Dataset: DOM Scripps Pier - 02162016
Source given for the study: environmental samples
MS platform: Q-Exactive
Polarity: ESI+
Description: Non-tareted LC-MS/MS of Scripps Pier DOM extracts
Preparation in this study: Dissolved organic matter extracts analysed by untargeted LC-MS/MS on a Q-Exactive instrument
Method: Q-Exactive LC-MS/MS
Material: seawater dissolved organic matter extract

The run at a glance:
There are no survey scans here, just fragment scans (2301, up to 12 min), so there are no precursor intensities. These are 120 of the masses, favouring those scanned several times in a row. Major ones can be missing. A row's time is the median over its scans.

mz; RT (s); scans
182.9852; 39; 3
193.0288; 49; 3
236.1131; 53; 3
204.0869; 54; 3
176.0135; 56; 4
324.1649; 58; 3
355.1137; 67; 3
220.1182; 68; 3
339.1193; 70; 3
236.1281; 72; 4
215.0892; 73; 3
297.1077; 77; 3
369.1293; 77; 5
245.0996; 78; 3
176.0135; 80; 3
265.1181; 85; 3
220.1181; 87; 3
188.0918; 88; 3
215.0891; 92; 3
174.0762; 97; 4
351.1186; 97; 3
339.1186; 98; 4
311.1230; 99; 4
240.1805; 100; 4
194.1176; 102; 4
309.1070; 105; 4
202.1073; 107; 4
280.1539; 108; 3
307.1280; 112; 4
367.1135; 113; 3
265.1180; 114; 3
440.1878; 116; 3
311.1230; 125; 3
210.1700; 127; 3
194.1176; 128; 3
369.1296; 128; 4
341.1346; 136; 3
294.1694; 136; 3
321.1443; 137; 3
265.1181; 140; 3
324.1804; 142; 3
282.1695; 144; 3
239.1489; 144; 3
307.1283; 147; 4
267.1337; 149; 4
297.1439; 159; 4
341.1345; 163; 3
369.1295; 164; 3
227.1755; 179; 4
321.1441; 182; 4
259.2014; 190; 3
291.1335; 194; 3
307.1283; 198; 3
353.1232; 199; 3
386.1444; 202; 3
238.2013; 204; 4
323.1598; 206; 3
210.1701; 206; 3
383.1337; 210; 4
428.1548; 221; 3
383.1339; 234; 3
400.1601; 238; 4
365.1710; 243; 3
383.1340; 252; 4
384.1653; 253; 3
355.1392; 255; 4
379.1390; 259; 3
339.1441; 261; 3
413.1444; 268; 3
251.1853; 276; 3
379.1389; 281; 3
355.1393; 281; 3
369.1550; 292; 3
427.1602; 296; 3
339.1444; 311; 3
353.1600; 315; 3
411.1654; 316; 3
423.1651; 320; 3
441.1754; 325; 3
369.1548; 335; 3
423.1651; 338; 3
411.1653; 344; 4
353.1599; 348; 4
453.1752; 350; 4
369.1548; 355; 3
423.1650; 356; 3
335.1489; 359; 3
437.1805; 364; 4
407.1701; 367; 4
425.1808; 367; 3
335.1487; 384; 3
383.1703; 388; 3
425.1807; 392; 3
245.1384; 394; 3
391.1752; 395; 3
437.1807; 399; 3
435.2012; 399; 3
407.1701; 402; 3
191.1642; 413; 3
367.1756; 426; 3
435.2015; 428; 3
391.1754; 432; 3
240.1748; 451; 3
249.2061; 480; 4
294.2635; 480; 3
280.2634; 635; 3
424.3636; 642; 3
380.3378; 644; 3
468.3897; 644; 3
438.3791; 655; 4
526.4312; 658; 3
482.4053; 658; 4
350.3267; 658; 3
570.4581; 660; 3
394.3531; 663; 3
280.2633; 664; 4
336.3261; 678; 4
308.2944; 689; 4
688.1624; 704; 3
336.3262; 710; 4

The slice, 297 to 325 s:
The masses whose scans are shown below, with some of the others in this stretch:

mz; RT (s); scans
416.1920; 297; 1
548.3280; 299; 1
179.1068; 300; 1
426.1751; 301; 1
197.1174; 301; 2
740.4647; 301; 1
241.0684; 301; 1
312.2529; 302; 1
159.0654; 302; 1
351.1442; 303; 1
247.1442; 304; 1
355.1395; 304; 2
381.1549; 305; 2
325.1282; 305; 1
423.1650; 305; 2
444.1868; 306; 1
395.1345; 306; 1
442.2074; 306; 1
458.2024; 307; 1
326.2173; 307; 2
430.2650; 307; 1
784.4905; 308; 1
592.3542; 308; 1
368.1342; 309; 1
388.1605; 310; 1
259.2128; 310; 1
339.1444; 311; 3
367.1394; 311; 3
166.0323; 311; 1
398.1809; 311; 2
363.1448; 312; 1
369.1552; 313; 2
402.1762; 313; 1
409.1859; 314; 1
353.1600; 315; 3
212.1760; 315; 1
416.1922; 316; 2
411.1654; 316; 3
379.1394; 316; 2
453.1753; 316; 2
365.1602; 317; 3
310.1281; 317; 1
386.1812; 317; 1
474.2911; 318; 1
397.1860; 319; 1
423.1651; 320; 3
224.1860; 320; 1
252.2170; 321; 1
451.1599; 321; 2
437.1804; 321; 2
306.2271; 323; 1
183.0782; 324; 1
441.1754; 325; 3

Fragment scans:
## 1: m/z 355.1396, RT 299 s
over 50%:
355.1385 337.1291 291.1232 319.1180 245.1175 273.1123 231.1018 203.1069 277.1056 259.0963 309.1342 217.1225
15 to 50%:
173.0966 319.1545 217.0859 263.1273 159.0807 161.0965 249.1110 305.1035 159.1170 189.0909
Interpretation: Ion C17H23O8+, likely [M+H]+ of C17H22O8; structure open. (p = 0.93).
Fragment ions: 355.1385 = C17H23O8+ precursor; 337.1291 = C17H21O7+ loss of H2O; 319.1180 = C17H19O6+ loss of 2 H2O; 309.1342 = C16H21O6+ loss of CH2O2; 291.1232 = C16H19O5+ loss of CH2O2 + H2O; 273.1123 = C16H17O4+; 263.1273 = C15H19O4+ loss of C2H4O4; 259.0963 = C15H15O4+; 245.1175 = C15H17O3+; 231.1018 = C14H15O3+; 217.1225 = C14H17O2+; 217.0859 = C13H13O3+; 203.1069 = C13H15O2+; 189.0909 = C12H13O2+; 173.0966 = C12H13O+; 161.0965 = C11H13O+; 159.1170 = C12H15+; 159.0807 = C11H11O+

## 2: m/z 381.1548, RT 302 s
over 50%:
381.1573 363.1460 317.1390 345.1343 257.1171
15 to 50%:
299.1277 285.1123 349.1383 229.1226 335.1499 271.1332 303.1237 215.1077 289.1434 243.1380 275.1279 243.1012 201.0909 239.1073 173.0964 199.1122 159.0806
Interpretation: Mass differences fit 2 H2O to 345.1343, CH2O2 to 335.1499, CH2O2 + H2O to 317.1390, C6H12O6 to 201.0909. Formula: undetermined. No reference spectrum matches.

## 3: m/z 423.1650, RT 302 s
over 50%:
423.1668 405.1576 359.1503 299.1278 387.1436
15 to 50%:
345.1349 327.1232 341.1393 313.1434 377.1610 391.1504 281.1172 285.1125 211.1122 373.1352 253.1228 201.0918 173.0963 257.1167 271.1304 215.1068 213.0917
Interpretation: Ion C21H27O9+, likely [M+H]+ of C21H26O9; structure open. (p = 0.87).
Fragment ions: 423.1668 = C21H27O9+ precursor; 387.1436 = C21H23O7+ loss of 2 H2O; 377.1610 = C20H25O7+ loss of CH2O2; 359.1503 = C20H23O6+ loss of CH2O2 + H2O; 345.1349 = C19H21O6+ loss of C2H6O3; 341.1393 = C20H21O5+; 327.1232 = C19H19O5+; 313.1434 = C19H21O4+; 299.1278 = C18H19O4+; 285.1125 = C17H17O4+; 281.1172 = C18H17O3+; 257.1167 = C16H17O3+; 253.1228 = C17H17O2+; 215.1068 = C14H15O2+; 213.0917 = C14H13O2+; 211.1122 = C15H15O+; 201.0918 = C13H13O2+; 173.0963 = C12H13O+

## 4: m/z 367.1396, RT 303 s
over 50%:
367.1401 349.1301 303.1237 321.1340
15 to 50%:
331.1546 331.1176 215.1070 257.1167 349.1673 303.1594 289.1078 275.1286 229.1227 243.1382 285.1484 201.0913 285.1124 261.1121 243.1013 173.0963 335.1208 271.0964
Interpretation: Ion C18H23O8+, likely [M+H]+ of C18H22O8; structure open. (p = 0.88).
Fragment ions: 367.1401 = C18H23O8+ precursor; 331.1176 = C18H19O6+ loss of 2 H2O; 321.1340 = C17H21O6+ loss of CH2O2; 303.1237 = C17H19O5+ loss of CH2O2 + H2O; 289.1078 = C16H17O5+ loss of C2H6O3; 285.1124 = C17H17O4+; 275.1286 = C16H19O4+ loss of C2H4O4; 271.0964 = C16H15O4+; 261.1121 = C15H17O4+; 257.1167 = C16H17O3+; 243.1382 = C16H19O2+; 243.1013 = C15H15O3+; 229.1227 = C15H17O2+; 215.1070 = C14H15O2+; 201.0913 = C13H13O2+; 173.0963 = C12H13O+

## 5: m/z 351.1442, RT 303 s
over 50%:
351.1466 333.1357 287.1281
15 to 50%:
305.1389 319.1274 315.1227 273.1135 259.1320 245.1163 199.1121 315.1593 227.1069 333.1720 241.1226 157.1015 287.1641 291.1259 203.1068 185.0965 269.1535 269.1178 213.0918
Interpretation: Mass differences fit 2 H2O to 315.1227, CH2O2 to 305.1389, CH2O2 + H2O to 287.1281. Fragments with one fitting formula: 157.1015 C12H13+. Formula: undetermined. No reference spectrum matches.

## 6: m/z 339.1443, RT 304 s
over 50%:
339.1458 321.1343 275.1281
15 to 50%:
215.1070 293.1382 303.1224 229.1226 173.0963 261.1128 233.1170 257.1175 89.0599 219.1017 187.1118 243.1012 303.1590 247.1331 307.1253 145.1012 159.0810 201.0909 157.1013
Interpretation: Ion C17H23O7+, likely [M+H]+ of C17H22O7; structure open. (p = 0.94).
Fragment ions: 339.1458 = C17H23O7+ precursor; 321.1343 = C17H21O6+ loss of H2O; 303.1224 = C17H19O5+ loss of 2 H2O; 293.1382 = C16H21O5+ loss of CH2O2; 275.1281 = C16H19O4+ loss of CH2O2 + H2O; 261.1128 = C15H17O4+ loss of C2H6O3; 257.1175 = C16H17O3+; 247.1331 = C15H19O3+ loss of C2H4O4; 243.1012 = C15H15O3+; 233.1170 = C14H17O3+; 229.1226 = C15H17O2+; 219.1017 = C13H15O3+; 215.1070 = C14H15O2+; 201.0909 = C13H13O2+; 187.1118 = C13H15O+; 173.0963 = C12H13O+; 159.0810 = C11H11O+; 157.1013 = C12H13+; 145.1012 = C11H13+; 89.0599 = C4H9O2+

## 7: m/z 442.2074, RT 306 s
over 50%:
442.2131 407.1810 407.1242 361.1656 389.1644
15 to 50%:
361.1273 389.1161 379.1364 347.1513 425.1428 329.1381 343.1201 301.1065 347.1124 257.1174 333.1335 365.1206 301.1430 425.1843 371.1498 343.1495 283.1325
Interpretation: Formula: undetermined. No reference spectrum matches.

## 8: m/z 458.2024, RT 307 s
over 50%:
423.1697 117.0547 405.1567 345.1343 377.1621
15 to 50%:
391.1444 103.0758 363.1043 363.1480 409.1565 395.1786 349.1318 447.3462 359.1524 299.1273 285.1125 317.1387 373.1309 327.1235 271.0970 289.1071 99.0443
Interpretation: Best ion formula, uncertain: C21H32NO10+. The call may need more than this one scan.

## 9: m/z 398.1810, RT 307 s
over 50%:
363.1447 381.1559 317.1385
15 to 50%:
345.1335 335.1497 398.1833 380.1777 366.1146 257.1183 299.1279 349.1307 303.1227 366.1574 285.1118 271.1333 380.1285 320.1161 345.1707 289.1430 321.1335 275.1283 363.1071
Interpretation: Ion C19H28NO8+, likely [M+NH4]+ of C19H24O8; structure open. (p = 0.96).
Fragment ions: 398.1833 = C19H28NO8+ precursor; 381.1559 = C19H25O8+ loss of NH3; 363.1447 = C19H23O7+ loss of H2O + NH3; 345.1335 = C19H21O6+ loss of 2 H2O + NH3; 335.1497 = C18H23O6+ loss of CH5NO2; 321.1335 = C17H21O6+ loss of C2H7NO2; 317.1385 = C18H21O5+; 303.1227 = C17H19O5+; 299.1279 = C18H19O4+; 289.1430 = C17H21O4+; 285.1118 = C17H17O4+; 275.1283 = C16H19O4+; 271.1333 = C17H19O3+; 257.1183 = C16H17O3+

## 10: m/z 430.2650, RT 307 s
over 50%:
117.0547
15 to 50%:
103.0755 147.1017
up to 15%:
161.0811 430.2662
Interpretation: [M+NH4]+ of C18H36O10; best candidate, uncertain: COCCOCCOCCOCCOCCOCCOCCOCC(=O)OC. (p = 0.68). Likely class: Carboxylic acids and derivatives.
Chance of each structure for C18H36O10 [M+NH4]+: COCCOCCOCCOCCOCCOCCOCCOCC(=O)OC (0.68); COCCOCCOCCOCCOCCOCCOCCOCCC(=O)O (0.05); other (0.27)
Fragment ions: 430.2662 = C18H40NO10+ precursor; 161.0811 = C7H13O4+; 147.1017 = C7H15O3+; 117.0547 = C5H9O3+; 103.0755 = C5H11O2+

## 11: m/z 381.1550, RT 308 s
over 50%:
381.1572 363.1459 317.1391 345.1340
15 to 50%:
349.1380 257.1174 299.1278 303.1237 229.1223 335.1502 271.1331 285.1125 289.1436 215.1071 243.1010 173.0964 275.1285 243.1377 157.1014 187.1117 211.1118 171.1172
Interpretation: Ion C19H25O8+, likely [M+H]+ of C19H24O8; structure open. (p = 0.91).
Fragment ions: 381.1572 = C19H25O8+ precursor; 345.1340 = C19H21O6+ loss of 2 H2O; 335.1502 = C18H23O6+ loss of CH2O2; 317.1391 = C18H21O5+ loss of CH2O2 + H2O; 303.1237 = C17H19O5+ loss of C2H6O3; 299.1278 = C18H19O4+; 289.1436 = C17H21O4+ loss of C2H4O4; 285.1125 = C17H17O4+; 275.1285 = C16H19O4+; 271.1331 = C17H19O3+; 257.1174 = C16H17O3+; 243.1377 = C16H19O2+; 243.1010 = C15H15O3+; 229.1223 = C15H17O2+; 215.1071 = C14H15O2+; 211.1118 = C15H15O+; 187.1117 = C13H15O+; 173.0964 = C12H13O+; 171.1172 = C13H15+; 157.1014 = C12H13+

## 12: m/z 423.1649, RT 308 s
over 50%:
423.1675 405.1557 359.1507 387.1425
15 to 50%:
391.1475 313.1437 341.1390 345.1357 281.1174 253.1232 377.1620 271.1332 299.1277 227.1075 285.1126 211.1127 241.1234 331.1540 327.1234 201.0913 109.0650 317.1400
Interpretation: Ion C21H27O9+, likely [M+H]+ of C21H26O9; structure open. (p = 0.86).
Fragment ions: 423.1675 = C21H27O9+ precursor; 405.1557 = C21H25O8+ loss of H2O; 359.1507 = C20H23O6+ loss of CH2O2 + H2O; 341.1390 = C20H21O5+; 331.1540 = C19H23O5+ loss of C2H4O4; 327.1234 = C19H19O5+; 313.1437 = C19H21O4+; 299.1277 = C18H19O4+; 285.1126 = C17H17O4+; 281.1174 = C18H17O3+; 271.1332 = C17H19O3+; 253.1232 = C17H17O2+; 241.1234 = C16H17O2+; 227.1075 = C15H15O2+; 211.1127 = C15H15O+; 201.0913 = C13H13O2+; 109.0650 = C7H9O+

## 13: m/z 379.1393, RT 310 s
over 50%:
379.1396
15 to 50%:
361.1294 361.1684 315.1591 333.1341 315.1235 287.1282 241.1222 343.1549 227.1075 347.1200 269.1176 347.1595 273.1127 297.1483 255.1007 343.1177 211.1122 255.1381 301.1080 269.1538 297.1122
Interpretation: Composition C19H23O8+; not identified further. (p = 0.99).
Fragment ions: 379.1396 = C19H23O8+ precursor; 361.1294 = C19H21O7+ loss of H2O; 343.1177 = C19H19O6+ loss of 2 H2O; 333.1341 = C18H21O6+ loss of CH2O2; 315.1235 = C18H19O5+ loss of CH2O2 + H2O; 301.1080 = C17H17O5+ loss of C2H6O3; 297.1122 = C18H17O4+; 287.1282 = C17H19O4+ loss of C2H4O4; 273.1127 = C16H17O4+; 269.1176 = C17H17O3+; 255.1381 = C17H19O2+; 241.1222 = C16H17O2+; 227.1075 = C15H15O2+; 211.1122 = C15H15O+

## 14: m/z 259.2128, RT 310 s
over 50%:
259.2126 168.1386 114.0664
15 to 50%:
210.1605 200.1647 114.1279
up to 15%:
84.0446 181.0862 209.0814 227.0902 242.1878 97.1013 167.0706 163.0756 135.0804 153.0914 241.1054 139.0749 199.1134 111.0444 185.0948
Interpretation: Ion C12H27N4O2+, likely [M+H]+ of C12H26N4O2; structure open. (p = 0.80).
Fragment ions: 259.2126 = C12H27N4O2+ precursor; 210.1605 = C11H20N3O+; 200.1647 = C11H22NO2+ loss of CH5N3; 168.1386 = C10H18NO+ loss of C2H9N3O; 139.0749 = C8H11O2+; 135.0804 = C9H11O+; 114.1279 = C7H16N+; 114.0664 = C4H8N3O+; 111.0444 = C6H7O2+; 97.1013 = C7H13+; 84.0446 = C4H6NO+

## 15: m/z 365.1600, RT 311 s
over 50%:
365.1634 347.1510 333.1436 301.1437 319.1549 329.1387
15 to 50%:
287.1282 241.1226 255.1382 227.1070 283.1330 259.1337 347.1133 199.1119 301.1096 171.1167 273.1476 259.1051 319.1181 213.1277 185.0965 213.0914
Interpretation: Mass differences fit 2 H2O to 329.1387, CH2O2 to 319.1549, C2H6O to 319.1181, CH2O2 + H2O to 301.1437. Fragments with one fitting formula: 171.1167 C13H15+. Formula: undetermined. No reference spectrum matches.

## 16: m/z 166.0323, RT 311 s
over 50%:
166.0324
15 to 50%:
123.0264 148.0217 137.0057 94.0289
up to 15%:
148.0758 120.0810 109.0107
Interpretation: [M+H]+ of C8H7NOS; best candidate, uncertain: 2,3-dihydro-1,3-benzothiazin-4-one, O=C1NCSc2ccccc21. (p = 0.70).
Chance of each structure for C8H7NOS [M+H]+: 2,3-dihydro-1,3-benzothiazin-4-one, O=C1NCSc2ccccc21 (0.70); 4-sulfanyl-2,3-dihydroisoindol-1-one, O=C1NCc2c(S)cccc21 (0.04); 6-sulfanyl-2,3-dihydroisoindol-1-one, O=C1NCc2ccc(S)cc21 (0.03); other (0.23)
Fragment ions: 166.0324 = C8H8NOS+ precursor; 148.0217 = C8H6NS+ loss of H2O; 137.0057 = C7H5OS+ loss of CH3N; 123.0264 = C7H7S+ loss of HNCO; 109.0107 = C6H5S+ loss of C2H3NO; 94.0289 = C5H4NO+ loss of C3H4S

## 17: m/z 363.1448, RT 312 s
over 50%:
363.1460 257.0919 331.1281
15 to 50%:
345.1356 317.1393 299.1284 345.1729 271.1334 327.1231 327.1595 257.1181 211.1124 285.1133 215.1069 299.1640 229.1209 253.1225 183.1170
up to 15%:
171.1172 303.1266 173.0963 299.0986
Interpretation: Composition C19H23O7+; not identified further. Possibly formed in the source. (p = 1.00).
Fragment ions: 363.1460 = C19H23O7+ precursor; 327.1231 = C19H19O5+ loss of 2 H2O; 317.1393 = C18H21O5+ loss of CH2O2; 299.1284 = C18H19O4+ loss of CH2O2 + H2O; 285.1133 = C17H17O4+ loss of C2H6O3; 271.1334 = C17H19O3+ loss of C2H4O4; 257.1181 = C16H17O3+; 253.1225 = C17H17O2+; 215.1069 = C14H15O2+; 211.1124 = C15H15O+; 183.1170 = C14H15+; 173.0963 = C12H13O+; 171.1172 = C13H15+

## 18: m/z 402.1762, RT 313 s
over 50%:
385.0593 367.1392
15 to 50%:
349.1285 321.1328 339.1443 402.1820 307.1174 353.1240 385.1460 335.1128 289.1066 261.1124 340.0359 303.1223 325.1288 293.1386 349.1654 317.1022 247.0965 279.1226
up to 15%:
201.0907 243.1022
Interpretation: Ion C18H28NO9+, likely [M+NH4]+ of C18H24O9; structure open. (p = 0.97).
Fragment ions: 367.1392 = C18H23O8+ loss of H2O + NH3; 353.1240 = C17H21O8+; 349.1285 = C18H21O7+ loss of 2 H2O + NH3; 339.1443 = C17H23O7+ loss of CH5NO2; 335.1128 = C17H19O7+; 325.1288 = C16H21O7+ loss of C2H7NO2; 321.1328 = C17H21O6+; 317.1022 = C17H17O6+; 307.1174 = C16H19O6+; 303.1223 = C17H19O5+; 293.1386 = C16H21O5+; 289.1066 = C16H17O5+; 279.1226 = C15H19O5+; 261.1124 = C15H17O4+; 243.1022 = C15H15O3+; 201.0907 = C13H13O2+

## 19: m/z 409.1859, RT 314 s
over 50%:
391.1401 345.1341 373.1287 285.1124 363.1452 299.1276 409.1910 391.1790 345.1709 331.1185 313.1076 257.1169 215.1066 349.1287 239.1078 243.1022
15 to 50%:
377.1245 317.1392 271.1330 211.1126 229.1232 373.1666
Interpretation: Ion C21H29O8+, likely [M+H]+ of C21H28O8; structure open. (p = 0.87).
Fragment ions: 409.1910 = C21H29O8+ precursor; 363.1452 = C19H23O7+ loss of C2H6O; 349.1287 = C18H21O7+ loss of C3H8O; 345.1709 = C20H25O5+ loss of CH2O2 + H2O; 345.1341 = C19H21O6+; 331.1185 = C18H19O6+; 317.1392 = C18H21O5+ loss of C3H8O3; 313.1076 = C18H17O5+; 299.1276 = C18H19O4+; 271.1330 = C17H19O3+; 257.1169 = C16H17O3+; 243.1022 = C15H15O3+; 229.1232 = C15H17O2+; 215.1066 = C14H15O2+; 211.1126 = C15H15O+

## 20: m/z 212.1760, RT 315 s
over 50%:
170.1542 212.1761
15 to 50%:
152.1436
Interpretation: Ion C11H22N3O+, likely [M+H]+ of C11H21N3O; structure open. (p = 0.79).
Chance of each structure for C11H21N3O [M+H]+: 6-epi-monanchorin, CCCCCC1OC2CCC1NC(=N)N2 (0.10); other (0.90)
Fragment ions: 212.1761 = C11H22N3O+ precursor; 170.1542 = C10H20NO+ loss of CH2N2; 152.1436 = C10H18N+ loss of CH4N2O

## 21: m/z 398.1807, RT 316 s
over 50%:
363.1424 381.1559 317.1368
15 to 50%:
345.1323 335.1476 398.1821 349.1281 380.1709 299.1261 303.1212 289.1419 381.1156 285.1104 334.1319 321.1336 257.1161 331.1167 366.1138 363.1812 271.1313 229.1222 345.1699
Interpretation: Composition C19H28NO8+; not identified further. A better scan would help confirm this.

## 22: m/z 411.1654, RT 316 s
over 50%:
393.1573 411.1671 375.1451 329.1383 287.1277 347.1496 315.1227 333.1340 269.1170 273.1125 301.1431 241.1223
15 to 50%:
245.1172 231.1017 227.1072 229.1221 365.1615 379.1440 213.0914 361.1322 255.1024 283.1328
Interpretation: Ion C20H27O9+, likely [M+H]+ of C20H26O9; structure open. (p = 0.93).
Fragment ions: 411.1671 = C20H27O9+ precursor; 375.1451 = C20H23O7+ loss of 2 H2O; 347.1496 = C19H23O6+ loss of CH2O2 + H2O; 333.1340 = C18H21O6+ loss of C2H6O3; 329.1383 = C19H21O5+; 315.1227 = C18H19O5+; 301.1431 = C18H21O4+; 287.1277 = C17H19O4+; 283.1328 = C18H19O3+; 273.1125 = C16H17O4+; 269.1170 = C17H17O3+; 245.1172 = C15H17O3+; 241.1223 = C16H17O2+; 231.1017 = C14H15O3+; 229.1221 = C15H17O2+; 227.1072 = C15H15O2+; 213.0914 = C14H13O2+

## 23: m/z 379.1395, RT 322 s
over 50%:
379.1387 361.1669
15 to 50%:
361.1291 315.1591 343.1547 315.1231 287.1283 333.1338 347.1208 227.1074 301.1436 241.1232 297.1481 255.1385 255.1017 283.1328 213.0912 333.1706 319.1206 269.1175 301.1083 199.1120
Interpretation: Composition C19H23O8+; not identified further. (p = 0.98).
Fragment ions: 379.1387 = C19H23O8+ precursor; 361.1291 = C19H21O7+ loss of H2O; 333.1338 = C18H21O6+ loss of CH2O2; 315.1231 = C18H19O5+ loss of CH2O2 + H2O; 301.1436 = C18H21O4+ loss of CH2O4; 301.1083 = C17H17O5+ loss of C2H6O3; 287.1283 = C17H19O4+ loss of C2H4O4; 283.1328 = C18H19O3+ loss of CH4O5; 269.1175 = C17H17O3+; 255.1385 = C17H19O2+; 255.1017 = C16H15O3+; 241.1232 = C16H17O2+; 227.1074 = C15H15O2+; 213.0912 = C14H13O2+; 199.1120 = C14H15O+

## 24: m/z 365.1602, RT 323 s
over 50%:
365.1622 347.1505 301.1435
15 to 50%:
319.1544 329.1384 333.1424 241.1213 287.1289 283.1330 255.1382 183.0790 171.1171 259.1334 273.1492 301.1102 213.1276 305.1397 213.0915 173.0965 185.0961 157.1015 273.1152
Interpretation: Mass differences fit H2O to 347.1505, 2 H2O to 329.1384, CH2O2 to 319.1544, CH2O2 + H2O to 301.1435. Ranked ion formulas (unconfirmed): C19H25O7+ 0.91. Top candidate: [M+H]+ of C19H24O7. Assuming C19H25O7+: peaks explained: 347.1505 C19H23O6+, 329.1384 C19H21O5+, 319.1544 C18H23O5+, 305.1397 C17H21O5+, 301.1435 C18H21O4+, 287.1289 C17H19O4+, 283.1330 C18H19O3+, 273.1492 C17H21O3+, 259.1334 C16H19O3+, 255.1382 C17H19O2+, 213.1276 C15H17O+, 213.0915 C14H13O2+, 185.0961 C13H13O+, 173.0965 C12H13O+, 171.1171 C13H15+, 157.1015 C12H13+. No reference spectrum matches.

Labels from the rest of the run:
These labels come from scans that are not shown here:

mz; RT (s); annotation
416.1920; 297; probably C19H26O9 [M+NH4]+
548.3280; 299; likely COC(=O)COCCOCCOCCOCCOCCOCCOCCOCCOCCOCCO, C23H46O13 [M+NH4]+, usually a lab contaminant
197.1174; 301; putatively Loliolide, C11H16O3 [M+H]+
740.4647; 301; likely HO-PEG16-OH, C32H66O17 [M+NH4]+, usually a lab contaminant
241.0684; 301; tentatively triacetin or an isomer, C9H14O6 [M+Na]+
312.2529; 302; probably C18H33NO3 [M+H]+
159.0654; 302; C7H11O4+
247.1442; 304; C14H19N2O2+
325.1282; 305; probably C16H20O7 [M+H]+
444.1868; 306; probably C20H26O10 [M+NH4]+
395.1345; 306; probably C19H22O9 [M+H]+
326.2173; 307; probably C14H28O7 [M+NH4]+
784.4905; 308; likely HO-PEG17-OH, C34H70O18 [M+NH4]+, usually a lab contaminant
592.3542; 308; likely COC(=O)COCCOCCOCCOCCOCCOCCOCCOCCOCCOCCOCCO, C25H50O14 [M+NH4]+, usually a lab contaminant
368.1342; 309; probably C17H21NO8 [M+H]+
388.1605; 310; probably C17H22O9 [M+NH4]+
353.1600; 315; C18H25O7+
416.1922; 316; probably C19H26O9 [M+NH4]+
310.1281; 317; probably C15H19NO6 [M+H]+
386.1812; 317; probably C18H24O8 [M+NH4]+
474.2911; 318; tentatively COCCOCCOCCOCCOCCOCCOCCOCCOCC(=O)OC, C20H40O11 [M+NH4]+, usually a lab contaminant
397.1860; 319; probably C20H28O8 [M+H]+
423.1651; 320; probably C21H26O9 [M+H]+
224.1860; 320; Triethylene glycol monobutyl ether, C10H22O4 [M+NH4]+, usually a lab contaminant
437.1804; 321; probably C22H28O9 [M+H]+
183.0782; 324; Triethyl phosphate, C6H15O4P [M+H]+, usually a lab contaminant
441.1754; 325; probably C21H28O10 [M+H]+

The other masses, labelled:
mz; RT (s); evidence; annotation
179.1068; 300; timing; probably [M+H-H2O]+ of the molecule that gives 197.1174 (putatively Loliolide)
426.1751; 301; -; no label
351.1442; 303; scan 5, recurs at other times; no label (perhaps background, or a peak's tail)
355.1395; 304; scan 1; probably C17H22O8 [M+H]+
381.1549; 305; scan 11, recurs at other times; probably C19H24O8 [M+H]+ (perhaps background, or a peak's tail)
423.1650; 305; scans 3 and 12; probably C21H26O9 [M+H]+
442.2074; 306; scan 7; no label
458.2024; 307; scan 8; tentatively C21H32NO10+
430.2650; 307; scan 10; tentatively COCCOCCOCCOCCOCCOCCOCCOCC(=O)OC, C18H36O10 [M+NH4]+, usually a lab contaminant
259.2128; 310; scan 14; probably C12H26N4O2 [M+H]+
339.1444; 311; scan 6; probably C17H22O7 [M+H]+
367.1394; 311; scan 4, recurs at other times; probably C18H22O8 [M+H]+ (perhaps background, or a peak's tail)
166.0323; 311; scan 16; tentatively 2,3-dihydro-1,3-benzothiazin-4-one, C8H7NOS [M+H]+
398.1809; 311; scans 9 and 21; probably C19H24O8 [M+NH4]+
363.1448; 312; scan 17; C19H23O7+
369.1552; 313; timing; probably [M+H]+ of the molecule that gives 386.1812 (C18H24O8)
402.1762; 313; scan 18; probably C18H24O9 [M+NH4]+
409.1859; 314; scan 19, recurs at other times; probably C21H28O8 [M+H]+ (perhaps background, or a peak's tail)
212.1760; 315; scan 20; probably C11H21N3O [M+H]+
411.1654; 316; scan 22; probably C20H26O9 [M+H]+
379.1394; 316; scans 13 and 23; C19H23O8+
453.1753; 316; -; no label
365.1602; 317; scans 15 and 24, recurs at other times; no label (perhaps background, or a peak's tail)
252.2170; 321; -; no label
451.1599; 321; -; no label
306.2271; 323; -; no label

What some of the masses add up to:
- At 301 s, 2 masses probably come from one molecule, putatively Loliolide (C11H16O3): 197.1174 [M+H]+ and 179.1068 [M+H-H2O]+.
- At 317 s, 2 masses probably come from one molecule, C18H24O8: 386.1812 [M+NH4]+ and 369.1552 [M+H]+.